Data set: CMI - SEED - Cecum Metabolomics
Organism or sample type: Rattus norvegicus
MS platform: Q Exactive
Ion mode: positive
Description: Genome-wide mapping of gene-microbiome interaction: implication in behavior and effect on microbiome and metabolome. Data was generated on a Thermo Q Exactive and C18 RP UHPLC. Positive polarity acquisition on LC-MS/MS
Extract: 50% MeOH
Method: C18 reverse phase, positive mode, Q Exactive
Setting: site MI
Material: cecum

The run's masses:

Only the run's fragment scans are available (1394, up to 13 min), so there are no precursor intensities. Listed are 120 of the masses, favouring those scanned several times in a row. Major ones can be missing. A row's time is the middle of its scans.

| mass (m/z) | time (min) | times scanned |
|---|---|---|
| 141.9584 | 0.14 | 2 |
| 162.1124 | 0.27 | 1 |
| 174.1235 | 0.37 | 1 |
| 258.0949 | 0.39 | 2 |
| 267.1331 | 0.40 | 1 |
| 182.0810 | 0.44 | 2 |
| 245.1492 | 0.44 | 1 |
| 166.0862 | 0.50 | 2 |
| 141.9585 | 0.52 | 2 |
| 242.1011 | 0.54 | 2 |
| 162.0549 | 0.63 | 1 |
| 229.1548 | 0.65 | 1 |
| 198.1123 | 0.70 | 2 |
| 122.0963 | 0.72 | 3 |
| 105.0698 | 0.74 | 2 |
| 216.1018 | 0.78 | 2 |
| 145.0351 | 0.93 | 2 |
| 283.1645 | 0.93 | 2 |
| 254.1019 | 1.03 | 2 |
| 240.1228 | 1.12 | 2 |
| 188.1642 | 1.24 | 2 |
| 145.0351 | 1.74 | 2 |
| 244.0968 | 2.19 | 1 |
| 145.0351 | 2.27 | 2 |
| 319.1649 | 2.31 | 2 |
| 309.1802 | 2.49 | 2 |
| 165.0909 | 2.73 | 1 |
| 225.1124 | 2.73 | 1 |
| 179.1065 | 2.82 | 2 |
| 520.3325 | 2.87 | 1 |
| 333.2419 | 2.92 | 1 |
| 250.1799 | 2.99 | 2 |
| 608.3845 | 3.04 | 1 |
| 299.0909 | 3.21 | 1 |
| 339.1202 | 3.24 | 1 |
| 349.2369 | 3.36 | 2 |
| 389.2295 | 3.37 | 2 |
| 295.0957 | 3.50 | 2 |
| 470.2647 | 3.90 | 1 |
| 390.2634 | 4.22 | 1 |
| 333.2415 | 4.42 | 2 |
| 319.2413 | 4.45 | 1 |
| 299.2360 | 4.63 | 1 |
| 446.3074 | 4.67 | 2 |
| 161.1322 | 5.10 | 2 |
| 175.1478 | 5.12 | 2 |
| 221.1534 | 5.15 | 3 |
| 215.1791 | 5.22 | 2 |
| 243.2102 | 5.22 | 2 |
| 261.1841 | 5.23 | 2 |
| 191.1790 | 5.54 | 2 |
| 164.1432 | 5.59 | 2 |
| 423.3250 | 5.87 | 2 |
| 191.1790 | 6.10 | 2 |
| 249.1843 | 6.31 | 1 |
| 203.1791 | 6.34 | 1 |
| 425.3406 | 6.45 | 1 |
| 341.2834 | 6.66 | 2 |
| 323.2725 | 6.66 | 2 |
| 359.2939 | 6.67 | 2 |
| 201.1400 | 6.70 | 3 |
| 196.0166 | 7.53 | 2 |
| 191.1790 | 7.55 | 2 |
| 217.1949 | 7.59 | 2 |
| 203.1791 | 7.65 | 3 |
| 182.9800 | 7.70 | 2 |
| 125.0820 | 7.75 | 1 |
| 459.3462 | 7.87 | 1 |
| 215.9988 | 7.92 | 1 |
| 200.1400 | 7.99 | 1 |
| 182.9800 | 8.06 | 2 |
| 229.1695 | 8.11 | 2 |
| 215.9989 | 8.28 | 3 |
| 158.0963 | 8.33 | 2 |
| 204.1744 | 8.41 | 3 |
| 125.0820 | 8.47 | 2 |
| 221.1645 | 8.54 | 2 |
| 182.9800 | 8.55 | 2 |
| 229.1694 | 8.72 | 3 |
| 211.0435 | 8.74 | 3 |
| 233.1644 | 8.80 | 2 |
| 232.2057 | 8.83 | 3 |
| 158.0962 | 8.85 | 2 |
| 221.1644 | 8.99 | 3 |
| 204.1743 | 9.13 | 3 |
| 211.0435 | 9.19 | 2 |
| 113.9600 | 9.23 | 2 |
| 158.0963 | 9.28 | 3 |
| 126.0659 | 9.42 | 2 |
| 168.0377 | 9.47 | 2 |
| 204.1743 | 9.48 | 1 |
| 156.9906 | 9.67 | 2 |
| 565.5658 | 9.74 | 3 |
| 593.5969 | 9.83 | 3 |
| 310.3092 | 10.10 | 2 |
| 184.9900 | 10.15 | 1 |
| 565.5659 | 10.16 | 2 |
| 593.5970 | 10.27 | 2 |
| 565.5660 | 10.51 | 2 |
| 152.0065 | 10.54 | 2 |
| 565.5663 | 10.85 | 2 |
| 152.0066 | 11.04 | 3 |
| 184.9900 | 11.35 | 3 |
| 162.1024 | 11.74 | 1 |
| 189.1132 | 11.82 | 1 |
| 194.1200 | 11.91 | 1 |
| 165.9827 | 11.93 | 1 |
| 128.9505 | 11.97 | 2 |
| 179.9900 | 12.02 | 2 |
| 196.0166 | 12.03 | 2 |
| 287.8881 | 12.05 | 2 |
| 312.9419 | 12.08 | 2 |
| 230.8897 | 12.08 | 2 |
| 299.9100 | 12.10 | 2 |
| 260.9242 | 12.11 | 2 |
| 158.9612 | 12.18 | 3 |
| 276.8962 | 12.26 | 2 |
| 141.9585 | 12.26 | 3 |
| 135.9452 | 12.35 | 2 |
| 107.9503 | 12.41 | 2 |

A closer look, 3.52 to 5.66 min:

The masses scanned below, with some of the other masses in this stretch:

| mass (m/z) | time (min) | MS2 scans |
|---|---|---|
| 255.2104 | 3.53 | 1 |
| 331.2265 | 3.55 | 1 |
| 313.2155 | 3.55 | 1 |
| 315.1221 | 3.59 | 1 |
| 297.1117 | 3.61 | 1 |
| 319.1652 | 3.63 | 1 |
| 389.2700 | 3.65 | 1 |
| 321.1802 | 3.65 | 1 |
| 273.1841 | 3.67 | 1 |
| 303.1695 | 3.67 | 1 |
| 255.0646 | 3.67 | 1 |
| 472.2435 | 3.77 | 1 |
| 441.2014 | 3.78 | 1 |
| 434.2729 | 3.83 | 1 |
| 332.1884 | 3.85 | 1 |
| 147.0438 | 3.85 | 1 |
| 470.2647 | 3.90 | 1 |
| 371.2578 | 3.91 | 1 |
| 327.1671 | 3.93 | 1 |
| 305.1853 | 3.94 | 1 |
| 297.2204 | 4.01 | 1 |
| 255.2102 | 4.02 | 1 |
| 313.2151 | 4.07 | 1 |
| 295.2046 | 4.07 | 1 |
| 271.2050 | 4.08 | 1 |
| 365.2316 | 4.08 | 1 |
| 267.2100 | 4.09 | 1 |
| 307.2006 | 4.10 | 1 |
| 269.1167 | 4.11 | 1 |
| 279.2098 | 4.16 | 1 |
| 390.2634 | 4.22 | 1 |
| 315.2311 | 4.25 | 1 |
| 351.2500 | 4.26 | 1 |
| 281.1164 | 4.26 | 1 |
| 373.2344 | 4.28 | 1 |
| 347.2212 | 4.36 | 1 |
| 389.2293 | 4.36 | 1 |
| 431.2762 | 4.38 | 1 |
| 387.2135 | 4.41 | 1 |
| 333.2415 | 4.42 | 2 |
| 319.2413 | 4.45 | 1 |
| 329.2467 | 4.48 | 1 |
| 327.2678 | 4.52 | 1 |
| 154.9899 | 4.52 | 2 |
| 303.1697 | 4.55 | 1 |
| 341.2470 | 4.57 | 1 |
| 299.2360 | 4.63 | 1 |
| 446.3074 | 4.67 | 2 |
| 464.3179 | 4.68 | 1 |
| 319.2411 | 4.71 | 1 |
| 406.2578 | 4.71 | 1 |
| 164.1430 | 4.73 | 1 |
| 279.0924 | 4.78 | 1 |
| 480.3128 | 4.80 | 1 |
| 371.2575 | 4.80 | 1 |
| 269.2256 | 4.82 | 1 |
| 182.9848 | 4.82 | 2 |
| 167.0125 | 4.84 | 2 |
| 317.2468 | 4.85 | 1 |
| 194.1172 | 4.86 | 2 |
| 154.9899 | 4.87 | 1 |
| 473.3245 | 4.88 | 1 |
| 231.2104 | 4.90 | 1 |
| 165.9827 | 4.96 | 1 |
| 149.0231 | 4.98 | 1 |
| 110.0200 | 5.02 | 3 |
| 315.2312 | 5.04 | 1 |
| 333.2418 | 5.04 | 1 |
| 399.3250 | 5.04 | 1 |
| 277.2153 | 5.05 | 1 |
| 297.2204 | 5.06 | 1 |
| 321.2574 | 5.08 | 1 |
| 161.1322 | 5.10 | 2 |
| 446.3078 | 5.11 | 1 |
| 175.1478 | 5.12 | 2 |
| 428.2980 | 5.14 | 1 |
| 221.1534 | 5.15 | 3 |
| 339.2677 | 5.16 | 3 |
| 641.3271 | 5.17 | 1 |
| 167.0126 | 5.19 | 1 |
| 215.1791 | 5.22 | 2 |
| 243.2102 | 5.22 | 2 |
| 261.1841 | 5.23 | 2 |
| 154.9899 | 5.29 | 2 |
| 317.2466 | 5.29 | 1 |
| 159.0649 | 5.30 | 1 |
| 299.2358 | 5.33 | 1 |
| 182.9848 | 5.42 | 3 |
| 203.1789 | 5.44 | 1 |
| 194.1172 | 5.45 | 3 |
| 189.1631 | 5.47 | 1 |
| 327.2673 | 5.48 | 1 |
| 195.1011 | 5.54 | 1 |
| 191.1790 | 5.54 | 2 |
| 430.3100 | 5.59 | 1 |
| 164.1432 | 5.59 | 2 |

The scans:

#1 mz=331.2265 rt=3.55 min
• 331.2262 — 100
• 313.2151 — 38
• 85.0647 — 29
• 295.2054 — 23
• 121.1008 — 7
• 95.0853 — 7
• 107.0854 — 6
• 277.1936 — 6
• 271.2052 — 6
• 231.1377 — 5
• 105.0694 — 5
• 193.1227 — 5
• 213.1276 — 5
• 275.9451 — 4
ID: Ion formula C21H31O3+; adduct and structure open. Confidence 1.00. Likely class: Steroids and steroid derivatives.
Peaks: 85.0647 = C5H9O+; 95.0853 = C7H11+; 105.0694 = C8H9+; 107.0854 = C8H11+; 121.1008 = C9H13+; 193.1227 = C12H17O2+; 213.1276 = C15H17O+; 231.1377 = C15H19O2+; 271.2052 = C19H27O+ (C2H4O2 lost); 295.2054 = C21H27O+ (2 H2O lost); 313.2151 = C21H29O2+ (H2O lost); 331.2262 = C21H31O3+ (precursor)

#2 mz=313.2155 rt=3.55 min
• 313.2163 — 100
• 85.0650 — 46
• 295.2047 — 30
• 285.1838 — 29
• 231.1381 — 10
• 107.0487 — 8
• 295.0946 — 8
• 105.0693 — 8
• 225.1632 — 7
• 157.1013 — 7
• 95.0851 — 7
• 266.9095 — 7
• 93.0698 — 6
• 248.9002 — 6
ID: Ion formula C21H29O2+; adduct and structure open. Confidence 1.00.
Peaks: 85.0650 = C5H9O+; 93.0698 = C7H9+; 95.0851 = C7H11+; 105.0693 = C8H9+; 107.0487 = C7H7O+; 157.1013 = C12H13+; 225.1632 = C17H21+ (C4H8O2 lost); 231.1381 = C15H19O2+ (C6H10 lost); 285.1838 = C19H25O2+ (C2H4 lost); 295.2047 = C21H27O+ (H2O lost); 313.2163 = C21H29O2+ (precursor)

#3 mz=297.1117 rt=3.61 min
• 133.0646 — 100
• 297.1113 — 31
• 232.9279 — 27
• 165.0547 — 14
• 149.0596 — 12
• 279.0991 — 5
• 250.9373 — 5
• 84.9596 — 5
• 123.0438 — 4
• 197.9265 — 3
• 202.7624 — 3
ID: Ion formula C18H17O4+; adduct and structure open. Confidence 1.00.
Peaks: 133.0646 = C9H9O+; 149.0596 = C9H9O2+; 165.0547 = C9H9O3+; 297.1113 = C18H17O4+ (precursor)

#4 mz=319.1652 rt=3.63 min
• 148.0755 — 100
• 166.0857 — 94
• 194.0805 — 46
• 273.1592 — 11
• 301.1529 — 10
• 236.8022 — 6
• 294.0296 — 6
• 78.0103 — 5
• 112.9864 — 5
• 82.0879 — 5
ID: C17H23N2O4+; most likely C17H22N2O4 as [M+H]+. No structure assigned. Confidence 0.95.
Peaks: 112.9864 = C4HO4+; 148.0755 = C9H10NO+; 166.0857 = C9H12NO2+; 194.0805 = C10H12NO3+; 273.1592 = C16H21N2O2+ (CH2O2 lost)

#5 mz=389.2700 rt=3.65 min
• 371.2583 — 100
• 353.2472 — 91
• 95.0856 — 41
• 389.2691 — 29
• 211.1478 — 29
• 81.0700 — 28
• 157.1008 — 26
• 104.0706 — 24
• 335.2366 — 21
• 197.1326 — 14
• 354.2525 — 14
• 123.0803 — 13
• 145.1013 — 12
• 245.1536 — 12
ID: Ion formula C24H37O4+; adduct and structure open. Confidence 1.00. Likely class: Steroids and steroid derivatives.
Ranked candidates: 9(11),(5beta)-Cholenic acid-3alpha-ol-12-one, CC(CCC(=O)O)C1CCC2C3CCC4CC(O)CCC4(C)C3=CC(=O)C12C as [M+H]+ (0.06); 3beta,7alpha,12alpha-Trihydroxychol-5-en-24-oic Acid, CC(CCC(=O)O)C1CCC2C3C(O)C=C4CC(O)CCC4(C)C3CC(O)C12C as [M+H-H2O]+ (0.05); something else (0.89)
Peaks: 81.0700 = C6H9+; 95.0856 = C7H11+; 123.0803 = C8H11O+; 145.1013 = C11H13+; 157.1008 = C12H13+; 197.1326 = C15H17+; 211.1478 = C16H19+; 245.1536 = C16H21O2+; 335.2366 = C24H31O+ (3 H2O lost); 353.2472 = C24H33O2+ (2 H2O lost); 371.2583 = C24H35O3+ (H2O lost); 389.2691 = C24H37O4+ (precursor)

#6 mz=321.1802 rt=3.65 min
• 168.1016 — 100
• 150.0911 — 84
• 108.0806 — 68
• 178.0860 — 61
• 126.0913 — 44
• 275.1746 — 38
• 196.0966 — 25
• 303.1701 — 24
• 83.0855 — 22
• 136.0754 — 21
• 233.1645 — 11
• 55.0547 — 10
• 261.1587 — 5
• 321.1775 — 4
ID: C17H25N2O4+; most likely C17H24N2O4 as [M+H]+. No structure assigned. Confidence 0.92.
Peaks: 55.0547 = C4H7+; 83.0855 = C6H11+; 108.0806 = C7H10N+; 126.0913 = C7H12NO+; 136.0754 = C8H10NO+; 150.0911 = C9H12NO+; 168.1016 = C9H14NO2+; 178.0860 = C10H12NO2+; 196.0966 = C10H14NO3+; 233.1645 = C14H21N2O+ (C3H4O3 lost); 261.1587 = C15H21N2O2+ (C2H4O2 lost); 275.1746 = C16H23N2O2+ (CH2O2 lost); 303.1701 = C17H23N2O3+ (H2O lost); 321.1775 = C17H25N2O4+ (precursor)

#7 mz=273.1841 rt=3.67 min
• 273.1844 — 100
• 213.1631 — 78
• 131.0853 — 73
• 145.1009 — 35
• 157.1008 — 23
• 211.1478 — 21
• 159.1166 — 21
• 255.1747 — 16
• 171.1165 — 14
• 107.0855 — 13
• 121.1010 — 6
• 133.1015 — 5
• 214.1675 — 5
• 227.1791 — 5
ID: Ion formula C18H25O2+; adduct and structure open. Confidence 1.00.
Peaks: 107.0855 = C8H11+; 121.1010 = C9H13+; 131.0853 = C10H11+; 133.1015 = C10H13+; 145.1009 = C11H13+; 157.1008 = C12H13+; 159.1166 = C12H15+; 171.1165 = C13H15+; 211.1478 = C16H19+ (C2H6O2 lost); 213.1631 = C16H21+ (C2H4O2 lost); 227.1791 = C17H23+ (CH2O2 lost); 255.1747 = C18H23O+ (H2O lost); 273.1844 = C18H25O2+ (precursor)

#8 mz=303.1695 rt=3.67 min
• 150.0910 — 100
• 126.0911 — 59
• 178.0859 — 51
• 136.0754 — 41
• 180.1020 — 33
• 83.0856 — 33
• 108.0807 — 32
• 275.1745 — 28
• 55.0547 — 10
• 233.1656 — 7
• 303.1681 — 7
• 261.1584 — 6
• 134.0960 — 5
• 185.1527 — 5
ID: Elutes with scan 6, and the two masses fit one molecule, C17H24N2O4, as [M+H]+ there and [M+H-H2O]+ here. The ion is then C17H23N2O3+.
Peaks: 55.0547 = C4H7+; 83.0856 = C6H11+; 108.0807 = C7H10N+; 126.0911 = C7H12NO+; 134.0960 = C9H12N+; 136.0754 = C8H10NO+; 150.0910 = C9H12NO+; 178.0859 = C10H12NO2+; 180.1020 = C10H14NO2+; 261.1584 = C15H21N2O2+ (C2H2O lost); 275.1745 = C16H23N2O2+ (CO lost); 303.1681 = C17H23N2O3+ (precursor)

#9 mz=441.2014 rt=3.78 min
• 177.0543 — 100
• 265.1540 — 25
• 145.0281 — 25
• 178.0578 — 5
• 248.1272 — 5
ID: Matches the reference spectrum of Diferuloyl putrescine. Formula C24H28N2O6, ion [M+H]+, structure COc1cc(C=CC(=O)NCCCCNC(=O)C=Cc2ccc(O)c(OC)c2)ccc1O.
Peaks: 145.0281 = C9H5O2+; 177.0543 = C10H9O3+ feruloyl acylium; 248.1272 = C14H18NO3+ (piece *CCCCNC(=O)C=Cc1ccc(O)c(OC)c1); 265.1540 = C14H21N2O3+ (piece *NCCCCNC(=O)C=Cc1ccc(O)c(OC)c1)

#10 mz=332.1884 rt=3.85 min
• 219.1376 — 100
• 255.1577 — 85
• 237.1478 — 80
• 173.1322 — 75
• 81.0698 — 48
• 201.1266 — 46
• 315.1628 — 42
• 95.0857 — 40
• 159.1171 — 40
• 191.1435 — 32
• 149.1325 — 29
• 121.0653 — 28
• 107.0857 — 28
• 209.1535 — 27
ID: Ion formula C16H30NO4S+; adduct and structure open. Confidence 0.90.
Peaks: 81.0698 = C6H9+; 95.0857 = C7H11+; 107.0857 = C8H11+; 121.0653 = C8H9O+; 149.1325 = C11H17+; 159.1171 = C12H15+; 173.1322 = C13H17+; 191.1435 = C13H19O+; 201.1266 = C14H17O+; 209.1535 = C13H21O2+; 219.1376 = C14H19O2+; 237.1478 = C14H21O3+; 315.1628 = C16H27O4S+ (NH3 lost)

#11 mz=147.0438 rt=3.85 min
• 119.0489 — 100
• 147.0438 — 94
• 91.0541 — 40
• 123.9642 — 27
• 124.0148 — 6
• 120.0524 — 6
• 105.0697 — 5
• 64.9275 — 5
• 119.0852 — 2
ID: Ion formula C9H7O2+; adduct and structure open. Confidence 1.00.
Peaks: 91.0541 = C7H7+ (C2O2 lost); 119.0489 = C8H7O+ (CO lost); 147.0438 = C9H7O2+ (precursor)

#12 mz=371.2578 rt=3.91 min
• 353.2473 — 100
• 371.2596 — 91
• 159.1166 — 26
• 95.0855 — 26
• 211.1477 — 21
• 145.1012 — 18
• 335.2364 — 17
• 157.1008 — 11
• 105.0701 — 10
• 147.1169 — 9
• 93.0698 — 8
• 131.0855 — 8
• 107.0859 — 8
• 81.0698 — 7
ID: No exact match. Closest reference: Muricholic acid, CC(CCC(=O)O)C1CCC2C3C(O)C(O)C4CC(O)CCC4(C)C3CCC12C ([M+H-2H2O]+ 373.2737), shifted by -2.0157 (-H2). Ion formula C24H35O3+. The formula is firmer than the structure.
Peaks: 81.0698 = C6H9+; 93.0698 = C7H9+; 95.0855 = C7H11+; 105.0701 = C8H9+; 107.0859 = C8H11+; 131.0855 = C10H11+; 145.1012 = C11H13+; 147.1169 = C11H15+; 157.1008 = C12H13+; 159.1166 = C12H15+; 211.1477 = C16H19+; 335.2364 = C24H31O+ (2 H2O lost); 353.2473 = C24H33O2+ (H2O lost); 371.2596 = C24H35O3+ (precursor)

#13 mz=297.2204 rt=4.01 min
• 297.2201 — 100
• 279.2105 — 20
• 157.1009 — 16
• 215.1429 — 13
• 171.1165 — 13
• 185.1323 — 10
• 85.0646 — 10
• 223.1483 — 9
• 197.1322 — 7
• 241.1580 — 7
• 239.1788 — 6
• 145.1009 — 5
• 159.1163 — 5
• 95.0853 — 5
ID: Ion formula C21H29O+; adduct and structure open. Confidence 0.99. Likely class: Steroids and steroid derivatives.
Ranked candidates: CC(=O)C1CCC2C3=CC=C4C=CCCC4(C)C3CCC12C as [M+H]+ (0.34); 7-Dehydropregnenolone, CC(=O)C1CCC2C3=CC=C4CC(O)CCC4(C)C3CCC12C as [M+H-H2O]+ (0.18); something else (0.48)
Peaks: 85.0646 = C5H9O+; 95.0853 = C7H11+; 145.1009 = C11H13+; 157.1009 = C12H13+; 159.1163 = C12H15+; 171.1165 = C13H15+; 185.1323 = C14H17+; 197.1322 = C15H17+; 215.1429 = C15H19O+ (C6H10 lost); 223.1483 = C17H19+ (C4H10O lost); 239.1788 = C18H23+ (C3H6O lost); 241.1580 = C17H21O+ (C4H8 lost); 279.2105 = C21H27+ (H2O lost); 297.2201 = C21H29O+ (precursor)

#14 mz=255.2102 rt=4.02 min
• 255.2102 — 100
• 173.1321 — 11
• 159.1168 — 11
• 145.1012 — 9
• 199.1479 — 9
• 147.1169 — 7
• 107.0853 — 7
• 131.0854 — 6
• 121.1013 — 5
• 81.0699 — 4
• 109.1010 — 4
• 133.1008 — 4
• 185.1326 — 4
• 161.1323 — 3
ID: Ion formula C19H27+; adduct and structure open. Confidence 1.00. Likely class: Steroids and steroid derivatives.
Peaks: 81.0699 = C6H9+; 107.0853 = C8H11+; 109.1010 = C8H13+; 121.1013 = C9H13+; 131.0854 = C10H11+; 133.1008 = C10H13+; 145.1012 = C11H13+; 147.1169 = C11H15+; 159.1168 = C12H15+ (C7H12 lost); 161.1323 = C12H17+ (C7H10 lost); 173.1321 = C13H17+ (C6H10 lost); 185.1326 = C14H17+ (C5H10 lost); 199.1479 = C15H19+ (C4H8 lost); 255.2102 = C19H27+ (precursor)

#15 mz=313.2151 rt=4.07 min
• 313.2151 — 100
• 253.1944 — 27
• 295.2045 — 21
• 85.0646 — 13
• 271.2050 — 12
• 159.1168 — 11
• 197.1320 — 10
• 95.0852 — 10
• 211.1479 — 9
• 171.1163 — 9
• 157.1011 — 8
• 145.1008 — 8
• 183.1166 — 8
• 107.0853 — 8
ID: Ion formula C21H29O2+; adduct and structure open. Confidence 1.00.
Ranked candidates: dydrogesterone, CC(=O)C1CCC2C3C=CC4=CC(=O)CCC4(C)C3CCC12C as [M+H]+ (0.10); 11alpha,12alpha-Epoxy-5beta-pregnane-3,20-dione, CC(=O)C1CCC2C3CCC4CC(=O)CCC4(C)C3C3OC3C12C as [M+H-H2O]+ (0.07); CC(=O)C1CCC2C3=CCC4CC(=O)CCC4(C)C3CC(O)C12C as [M+H-H2O]+ (in silico) (0.03); something else (0.80)
Peaks: 85.0646 = C5H9O+; 95.0852 = C7H11+; 107.0853 = C8H11+; 145.1008 = C11H13+; 157.1011 = C12H13+; 159.1168 = C12H15+; 171.1163 = C13H15+; 183.1166 = C14H15+; 197.1320 = C15H17+; 211.1479 = C16H19+; 253.1944 = C19H25+ (C2H4O2 lost); 271.2050 = C19H27O+ (C2H2O lost); 295.2045 = C21H27O+ (H2O lost); 313.2151 = C21H29O2+ (precursor)

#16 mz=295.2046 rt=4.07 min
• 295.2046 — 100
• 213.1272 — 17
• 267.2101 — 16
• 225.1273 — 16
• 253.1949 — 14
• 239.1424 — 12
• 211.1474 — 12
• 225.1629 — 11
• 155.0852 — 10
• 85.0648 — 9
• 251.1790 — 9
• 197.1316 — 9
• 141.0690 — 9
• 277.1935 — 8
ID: Ion formula C21H27O+; adduct and structure open. Confidence 0.92.
Peaks: 85.0648 = C5H9O+; 141.0690 = C11H9+; 155.0852 = C12H11+; 197.1316 = C15H17+ (C6H10O lost); 211.1474 = C16H19+ (C5H8O lost); 213.1272 = C15H17O+ (C6H10 lost); 225.1273 = C16H17O+ (C5H10 lost); 225.1629 = C17H21+ (C4H6O lost); 239.1424 = C17H19O+ (C4H8 lost); 251.1790 = C19H23+ (C2H4O lost); 253.1949 = C19H25+ (C2H2O lost); 267.2101 = C20H27+ (CO lost); 295.2046 = C21H27O+ (precursor)

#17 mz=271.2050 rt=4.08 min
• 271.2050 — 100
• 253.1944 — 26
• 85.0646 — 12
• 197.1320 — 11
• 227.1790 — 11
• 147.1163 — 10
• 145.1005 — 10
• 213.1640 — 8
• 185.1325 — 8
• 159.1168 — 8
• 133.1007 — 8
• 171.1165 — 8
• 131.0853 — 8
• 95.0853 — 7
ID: Ion formula C19H27O+; adduct and structure open. Confidence 1.00.
Peaks: 85.0646 = C5H9O+; 95.0853 = C7H11+; 131.0853 = C10H11+; 133.1007 = C10H13+; 145.1005 = C11H13+; 147.1163 = C11H15+; 159.1168 = C12H15+; 171.1165 = C13H15+; 185.1325 = C14H17+ (C5H10O lost); 197.1320 = C15H17+ (C4H10O lost); 213.1640 = C16H21+ (C3H6O lost); 227.1790 = C17H23+ (C2H4O lost); 253.1944 = C19H25+ (H2O lost); 271.2050 = C19H27O+ (precursor)

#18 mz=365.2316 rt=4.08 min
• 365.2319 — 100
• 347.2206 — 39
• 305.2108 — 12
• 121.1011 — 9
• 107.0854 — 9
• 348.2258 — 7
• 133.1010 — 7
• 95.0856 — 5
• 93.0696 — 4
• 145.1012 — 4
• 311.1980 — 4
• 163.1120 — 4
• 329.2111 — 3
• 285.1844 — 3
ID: Ion formula C21H33O5+; adduct and structure open. Confidence 1.00.
Peaks: 93.0696 = C7H9+; 95.0856 = C7H11+; 107.0854 = C8H11+; 121.1011 = C9H13+; 133.1010 = C10H13+; 145.1012 = C11H13+; 163.1120 = C11H15O+; 285.1844 = C19H25O2+; 305.2108 = C19H29O3+ (C2H4O2 lost); 329.2111 = C21H29O3+ (2 H2O lost); 347.2206 = C21H31O4+ (H2O lost); 365.2319 = C21H33O5+ (precursor)

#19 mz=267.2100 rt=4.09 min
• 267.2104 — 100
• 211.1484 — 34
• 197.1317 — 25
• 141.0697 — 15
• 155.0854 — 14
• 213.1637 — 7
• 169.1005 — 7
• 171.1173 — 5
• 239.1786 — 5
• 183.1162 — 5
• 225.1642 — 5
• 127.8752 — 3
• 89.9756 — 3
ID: Ion formula C20H27+; adduct and structure open. Confidence 1.00.
Peaks: 141.0697 = C11H9+; 155.0854 = C12H11+; 169.1005 = C13H13+ (C7H14 lost); 171.1173 = C13H15+ (C7H12 lost); 183.1162 = C14H15+ (C6H12 lost); 197.1317 = C15H17+ (C5H10 lost); 211.1484 = C16H19+ (C4H8 lost); 213.1637 = C16H21+ (C4H6 lost); 225.1642 = C17H21+ (C3H6 lost); 239.1786 = C18H23+ (C2H4 lost); 267.2104 = C20H27+ (precursor)

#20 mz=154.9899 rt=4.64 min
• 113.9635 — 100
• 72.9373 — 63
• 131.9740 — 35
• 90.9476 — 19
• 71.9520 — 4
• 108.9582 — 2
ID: Likely inorganic or metal-containing ion. Confidence 0.80.

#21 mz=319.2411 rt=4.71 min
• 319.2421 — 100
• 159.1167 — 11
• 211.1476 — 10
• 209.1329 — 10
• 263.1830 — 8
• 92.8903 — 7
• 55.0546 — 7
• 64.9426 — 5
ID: Best ion formula, uncertain: C24H31+. This ion alone may not settle the call. Confidence 0.83.
Peaks: 55.0546 = C4H7+; 159.1167 = C12H15+; 209.1329 = C16H17+; 211.1476 = C16H19+; 319.2421 = C24H31+ (precursor)

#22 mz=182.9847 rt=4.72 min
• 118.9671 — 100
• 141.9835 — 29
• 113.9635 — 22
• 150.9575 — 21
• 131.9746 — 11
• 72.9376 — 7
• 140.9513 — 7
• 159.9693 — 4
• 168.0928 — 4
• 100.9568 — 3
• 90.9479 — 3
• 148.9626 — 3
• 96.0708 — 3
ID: Likely inorganic or metal-containing ion. Confidence 0.80.

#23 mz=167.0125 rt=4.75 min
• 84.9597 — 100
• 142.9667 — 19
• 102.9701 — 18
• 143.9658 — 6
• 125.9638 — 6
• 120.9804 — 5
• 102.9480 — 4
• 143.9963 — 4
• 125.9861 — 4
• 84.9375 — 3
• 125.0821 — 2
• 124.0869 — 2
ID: Likely inorganic or metal-containing ion. Confidence 0.80.

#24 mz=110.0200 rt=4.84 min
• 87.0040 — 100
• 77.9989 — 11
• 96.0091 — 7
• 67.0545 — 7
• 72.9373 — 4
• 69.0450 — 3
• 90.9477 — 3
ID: Likely inorganic or metal-containing ion. A better scan would help confirm this. Confidence 0.90.

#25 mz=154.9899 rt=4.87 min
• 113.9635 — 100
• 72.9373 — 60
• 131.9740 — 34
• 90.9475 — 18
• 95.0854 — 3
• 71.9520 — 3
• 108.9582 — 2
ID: Likely inorganic or metal-containing ion. Confidence 0.80.

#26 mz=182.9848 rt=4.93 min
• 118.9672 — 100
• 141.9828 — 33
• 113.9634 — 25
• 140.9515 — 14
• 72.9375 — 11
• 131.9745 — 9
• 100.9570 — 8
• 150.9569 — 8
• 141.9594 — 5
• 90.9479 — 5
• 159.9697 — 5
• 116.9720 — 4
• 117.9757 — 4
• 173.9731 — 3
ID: Likely inorganic or metal-containing ion. Confidence 0.80.

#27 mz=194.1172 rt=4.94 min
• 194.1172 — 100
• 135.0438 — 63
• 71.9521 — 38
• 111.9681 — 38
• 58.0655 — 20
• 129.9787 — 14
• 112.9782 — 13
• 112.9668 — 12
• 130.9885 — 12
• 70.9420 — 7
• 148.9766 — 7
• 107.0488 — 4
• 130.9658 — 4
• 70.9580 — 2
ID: C11H16NO2+; most likely C11H16NO2 as [M]+. No structure assigned.

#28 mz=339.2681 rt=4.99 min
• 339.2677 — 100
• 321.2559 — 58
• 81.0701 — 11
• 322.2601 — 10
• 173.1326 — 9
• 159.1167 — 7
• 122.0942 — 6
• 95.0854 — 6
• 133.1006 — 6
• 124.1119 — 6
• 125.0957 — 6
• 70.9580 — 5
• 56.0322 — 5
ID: Best ion formula, uncertain: C24H35O+.

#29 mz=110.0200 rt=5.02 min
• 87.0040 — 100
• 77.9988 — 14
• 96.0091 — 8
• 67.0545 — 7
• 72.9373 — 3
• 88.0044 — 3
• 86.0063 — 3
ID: Likely inorganic or metal-containing ion. A better scan would help confirm this. Confidence 0.90.

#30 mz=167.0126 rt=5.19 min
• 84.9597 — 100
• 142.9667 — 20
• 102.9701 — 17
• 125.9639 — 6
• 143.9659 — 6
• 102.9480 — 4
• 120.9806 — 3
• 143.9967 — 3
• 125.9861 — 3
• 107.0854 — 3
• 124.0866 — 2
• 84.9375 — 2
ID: Likely inorganic or metal-containing ion. Confidence 0.80.

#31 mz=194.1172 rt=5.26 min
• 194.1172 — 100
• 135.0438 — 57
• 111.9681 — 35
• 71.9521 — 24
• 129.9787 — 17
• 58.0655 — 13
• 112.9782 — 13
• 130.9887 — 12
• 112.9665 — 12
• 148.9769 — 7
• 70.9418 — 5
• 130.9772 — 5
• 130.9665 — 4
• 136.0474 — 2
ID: C11H16NO2+; most likely C11H16NO2 as [M]+. No structure assigned.

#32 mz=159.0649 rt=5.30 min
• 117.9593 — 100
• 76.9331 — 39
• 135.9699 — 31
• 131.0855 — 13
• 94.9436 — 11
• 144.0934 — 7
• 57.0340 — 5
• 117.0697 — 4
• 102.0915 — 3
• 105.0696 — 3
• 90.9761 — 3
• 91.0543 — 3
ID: Likely inorganic or metal-containing ion. Confidence 0.80.

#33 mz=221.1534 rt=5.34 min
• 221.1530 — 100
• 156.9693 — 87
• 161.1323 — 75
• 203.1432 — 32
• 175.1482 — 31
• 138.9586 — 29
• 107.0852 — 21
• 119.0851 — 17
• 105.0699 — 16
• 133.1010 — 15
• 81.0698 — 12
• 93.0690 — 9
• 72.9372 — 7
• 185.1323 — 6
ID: C14H21O2+; most likely C14H20O2 as [M+H]+. No structure assigned. Confidence 0.90.
Ranked candidates for C14H20O2 [M+H]+: C=C1CCCC2(C)CC3OC(=O)CC3CC12 (0.10); something else (0.90)
Peaks: 81.0698 = C6H9+; 93.0690 = C7H9+; 105.0699 = C8H9+; 107.0852 = C8H11+; 119.0851 = C9H11+; 133.1010 = C10H13+ (C4H8O2 lost); 161.1323 = C12H17+ (C2H4O2 lost); 175.1482 = C13H19+ (CH2O2 lost); 185.1323 = C14H17+ (2 H2O lost); 203.1432 = C14H19O+ (H2O lost); 221.1530 = C14H21O2+ (precursor)

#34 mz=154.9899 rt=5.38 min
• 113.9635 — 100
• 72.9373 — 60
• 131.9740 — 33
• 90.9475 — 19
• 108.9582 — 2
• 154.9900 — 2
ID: Likely inorganic or metal-containing ion. Confidence 0.80.

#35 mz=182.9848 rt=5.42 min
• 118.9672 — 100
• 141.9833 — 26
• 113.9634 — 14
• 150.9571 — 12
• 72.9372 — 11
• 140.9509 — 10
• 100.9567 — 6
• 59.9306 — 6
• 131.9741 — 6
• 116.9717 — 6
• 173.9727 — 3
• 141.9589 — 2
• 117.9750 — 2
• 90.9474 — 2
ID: Likely inorganic or metal-containing ion. Confidence 0.80.

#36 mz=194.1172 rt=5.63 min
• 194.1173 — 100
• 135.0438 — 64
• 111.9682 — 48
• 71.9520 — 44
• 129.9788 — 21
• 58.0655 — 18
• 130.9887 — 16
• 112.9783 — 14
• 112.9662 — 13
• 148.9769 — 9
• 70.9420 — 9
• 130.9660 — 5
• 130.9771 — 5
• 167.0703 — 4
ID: C11H16NO2+; most likely C11H16NO2 as [M]+. No structure assigned.

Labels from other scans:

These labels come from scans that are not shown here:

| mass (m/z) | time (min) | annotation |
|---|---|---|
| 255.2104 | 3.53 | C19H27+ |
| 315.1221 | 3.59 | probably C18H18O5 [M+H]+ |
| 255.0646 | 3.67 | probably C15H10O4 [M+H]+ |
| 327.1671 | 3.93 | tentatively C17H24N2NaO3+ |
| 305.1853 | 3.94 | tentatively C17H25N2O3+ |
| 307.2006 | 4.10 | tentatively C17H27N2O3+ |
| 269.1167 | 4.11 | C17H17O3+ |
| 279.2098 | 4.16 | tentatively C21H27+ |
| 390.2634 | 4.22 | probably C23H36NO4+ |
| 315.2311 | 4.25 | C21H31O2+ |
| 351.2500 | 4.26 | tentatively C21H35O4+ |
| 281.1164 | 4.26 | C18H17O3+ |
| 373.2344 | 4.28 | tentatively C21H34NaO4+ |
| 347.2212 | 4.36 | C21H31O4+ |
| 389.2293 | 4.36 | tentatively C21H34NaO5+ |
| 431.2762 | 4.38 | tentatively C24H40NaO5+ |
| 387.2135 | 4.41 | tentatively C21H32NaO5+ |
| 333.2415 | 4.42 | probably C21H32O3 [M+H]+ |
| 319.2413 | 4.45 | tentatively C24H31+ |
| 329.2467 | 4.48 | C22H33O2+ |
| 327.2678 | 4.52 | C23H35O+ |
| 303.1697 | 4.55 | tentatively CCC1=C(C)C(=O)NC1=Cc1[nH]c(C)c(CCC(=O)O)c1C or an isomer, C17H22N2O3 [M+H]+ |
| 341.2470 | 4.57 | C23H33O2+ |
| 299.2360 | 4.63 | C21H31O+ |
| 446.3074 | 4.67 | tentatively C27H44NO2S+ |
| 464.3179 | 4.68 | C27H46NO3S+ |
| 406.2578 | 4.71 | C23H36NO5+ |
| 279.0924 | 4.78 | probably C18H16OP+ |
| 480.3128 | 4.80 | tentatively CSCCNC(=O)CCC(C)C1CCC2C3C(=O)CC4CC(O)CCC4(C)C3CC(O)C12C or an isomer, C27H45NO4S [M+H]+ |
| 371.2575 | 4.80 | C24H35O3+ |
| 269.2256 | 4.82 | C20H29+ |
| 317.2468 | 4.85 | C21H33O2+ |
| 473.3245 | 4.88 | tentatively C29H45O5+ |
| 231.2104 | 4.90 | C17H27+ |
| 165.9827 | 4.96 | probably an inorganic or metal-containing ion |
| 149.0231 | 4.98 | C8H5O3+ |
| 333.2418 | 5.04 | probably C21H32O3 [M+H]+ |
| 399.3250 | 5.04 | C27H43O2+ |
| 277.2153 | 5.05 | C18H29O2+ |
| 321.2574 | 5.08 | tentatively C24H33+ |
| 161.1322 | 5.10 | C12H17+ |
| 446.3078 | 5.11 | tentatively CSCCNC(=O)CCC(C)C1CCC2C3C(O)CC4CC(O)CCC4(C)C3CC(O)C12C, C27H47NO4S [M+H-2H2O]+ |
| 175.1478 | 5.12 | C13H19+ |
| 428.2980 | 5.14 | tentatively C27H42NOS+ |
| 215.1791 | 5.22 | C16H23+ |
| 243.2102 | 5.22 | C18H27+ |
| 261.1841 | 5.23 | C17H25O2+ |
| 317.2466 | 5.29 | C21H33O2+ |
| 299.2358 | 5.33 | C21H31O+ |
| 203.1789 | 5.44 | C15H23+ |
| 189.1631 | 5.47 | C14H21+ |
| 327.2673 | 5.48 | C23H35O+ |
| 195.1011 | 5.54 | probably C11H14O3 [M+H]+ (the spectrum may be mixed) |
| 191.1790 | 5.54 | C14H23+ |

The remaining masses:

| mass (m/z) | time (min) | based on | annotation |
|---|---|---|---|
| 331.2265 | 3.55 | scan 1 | C21H31O3+ |
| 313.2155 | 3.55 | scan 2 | C21H29O2+ |
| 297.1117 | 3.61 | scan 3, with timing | probably [M+H-H2O]+ of the molecule that gives 315.1221 (C18H18O5) |
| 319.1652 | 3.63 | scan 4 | probably C17H22N2O4 [M+H]+ |
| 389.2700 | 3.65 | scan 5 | C24H37O4+ |
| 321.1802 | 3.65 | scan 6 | probably C17H24N2O4 [M+H]+ |
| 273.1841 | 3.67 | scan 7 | C18H25O2+ |
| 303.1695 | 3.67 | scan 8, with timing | probably [M+H-H2O]+ of the molecule that gives 321.1802 (C17H24N2O4) |
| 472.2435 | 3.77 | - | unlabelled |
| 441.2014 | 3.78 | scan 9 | putatively Diferuloyl putrescine, C24H28N2O6 [M+H]+ |
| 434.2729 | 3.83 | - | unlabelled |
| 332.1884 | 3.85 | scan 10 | C16H30NO4S+ |
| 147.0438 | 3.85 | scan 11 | C9H7O2+ |
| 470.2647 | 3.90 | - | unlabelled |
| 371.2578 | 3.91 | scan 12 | C24H35O3+ |
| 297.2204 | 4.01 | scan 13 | C21H29O+ |
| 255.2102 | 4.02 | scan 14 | C19H27+ |
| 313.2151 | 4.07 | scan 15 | C21H29O2+ |
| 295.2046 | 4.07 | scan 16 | C21H27O+ |
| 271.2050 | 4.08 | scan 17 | C19H27O+ |
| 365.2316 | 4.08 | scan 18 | C21H33O5+ |
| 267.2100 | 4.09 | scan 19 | C20H27+ |
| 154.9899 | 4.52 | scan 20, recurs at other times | probably an inorganic or metal-containing ion (perhaps background, or a peak's tail) |
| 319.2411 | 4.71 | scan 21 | tentatively C24H31+ |
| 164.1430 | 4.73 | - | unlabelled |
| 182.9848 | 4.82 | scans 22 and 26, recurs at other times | probably an inorganic or metal-containing ion (perhaps background, or a peak's tail) |
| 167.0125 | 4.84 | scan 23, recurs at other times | probably an inorganic or metal-containing ion (perhaps background, or a peak's tail) |
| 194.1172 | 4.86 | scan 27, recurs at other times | probably C11H16NO2 [M]+ (perhaps background, or a peak's tail) |
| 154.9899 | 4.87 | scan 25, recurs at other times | probably an inorganic or metal-containing ion (perhaps background, or a peak's tail) |
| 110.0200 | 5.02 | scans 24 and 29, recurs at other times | probably an inorganic or metal-containing ion (perhaps background, or a peak's tail) |
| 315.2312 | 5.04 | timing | probably [M+H-H2O]+ of the molecule that gives 333.2418 (C21H32O3) |
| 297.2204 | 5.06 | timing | probably [M+H-2H2O]+ of the molecule that gives 333.2418 (C21H32O3) |
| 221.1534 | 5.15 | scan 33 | probably C14H20O2 [M+H]+ |
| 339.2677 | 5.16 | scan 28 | tentatively C24H35O+ |
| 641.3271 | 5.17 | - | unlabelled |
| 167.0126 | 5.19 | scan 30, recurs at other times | probably an inorganic or metal-containing ion (perhaps background, or a peak's tail) |
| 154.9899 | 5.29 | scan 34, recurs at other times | probably an inorganic or metal-containing ion (perhaps background, or a peak's tail) |
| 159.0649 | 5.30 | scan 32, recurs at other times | probably an inorganic or metal-containing ion (perhaps background, or a peak's tail) |
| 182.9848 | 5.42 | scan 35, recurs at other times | probably an inorganic or metal-containing ion (perhaps background, or a peak's tail) |
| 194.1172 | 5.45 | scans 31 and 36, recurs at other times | probably C11H16NO2 [M]+ (perhaps background, or a peak's tail) |
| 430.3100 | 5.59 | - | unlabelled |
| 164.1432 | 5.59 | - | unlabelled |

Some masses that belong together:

- At 3.59 min, 2 masses probably come from one molecule, C18H18O5: 315.1221 [M+H]+ and 297.1117 [M+H-H2O]+.
- At 3.65 min, 2 masses probably come from one molecule, C17H24N2O4: 321.1802 [M+H]+ and 303.1695 [M+H-H2O]+.
- At 5.04 min, 3 masses probably come from one molecule, C21H32O3: 333.2418 [M+H]+, 315.2312 [M+H-H2O]+ and 297.2204 [M+H-2H2O]+.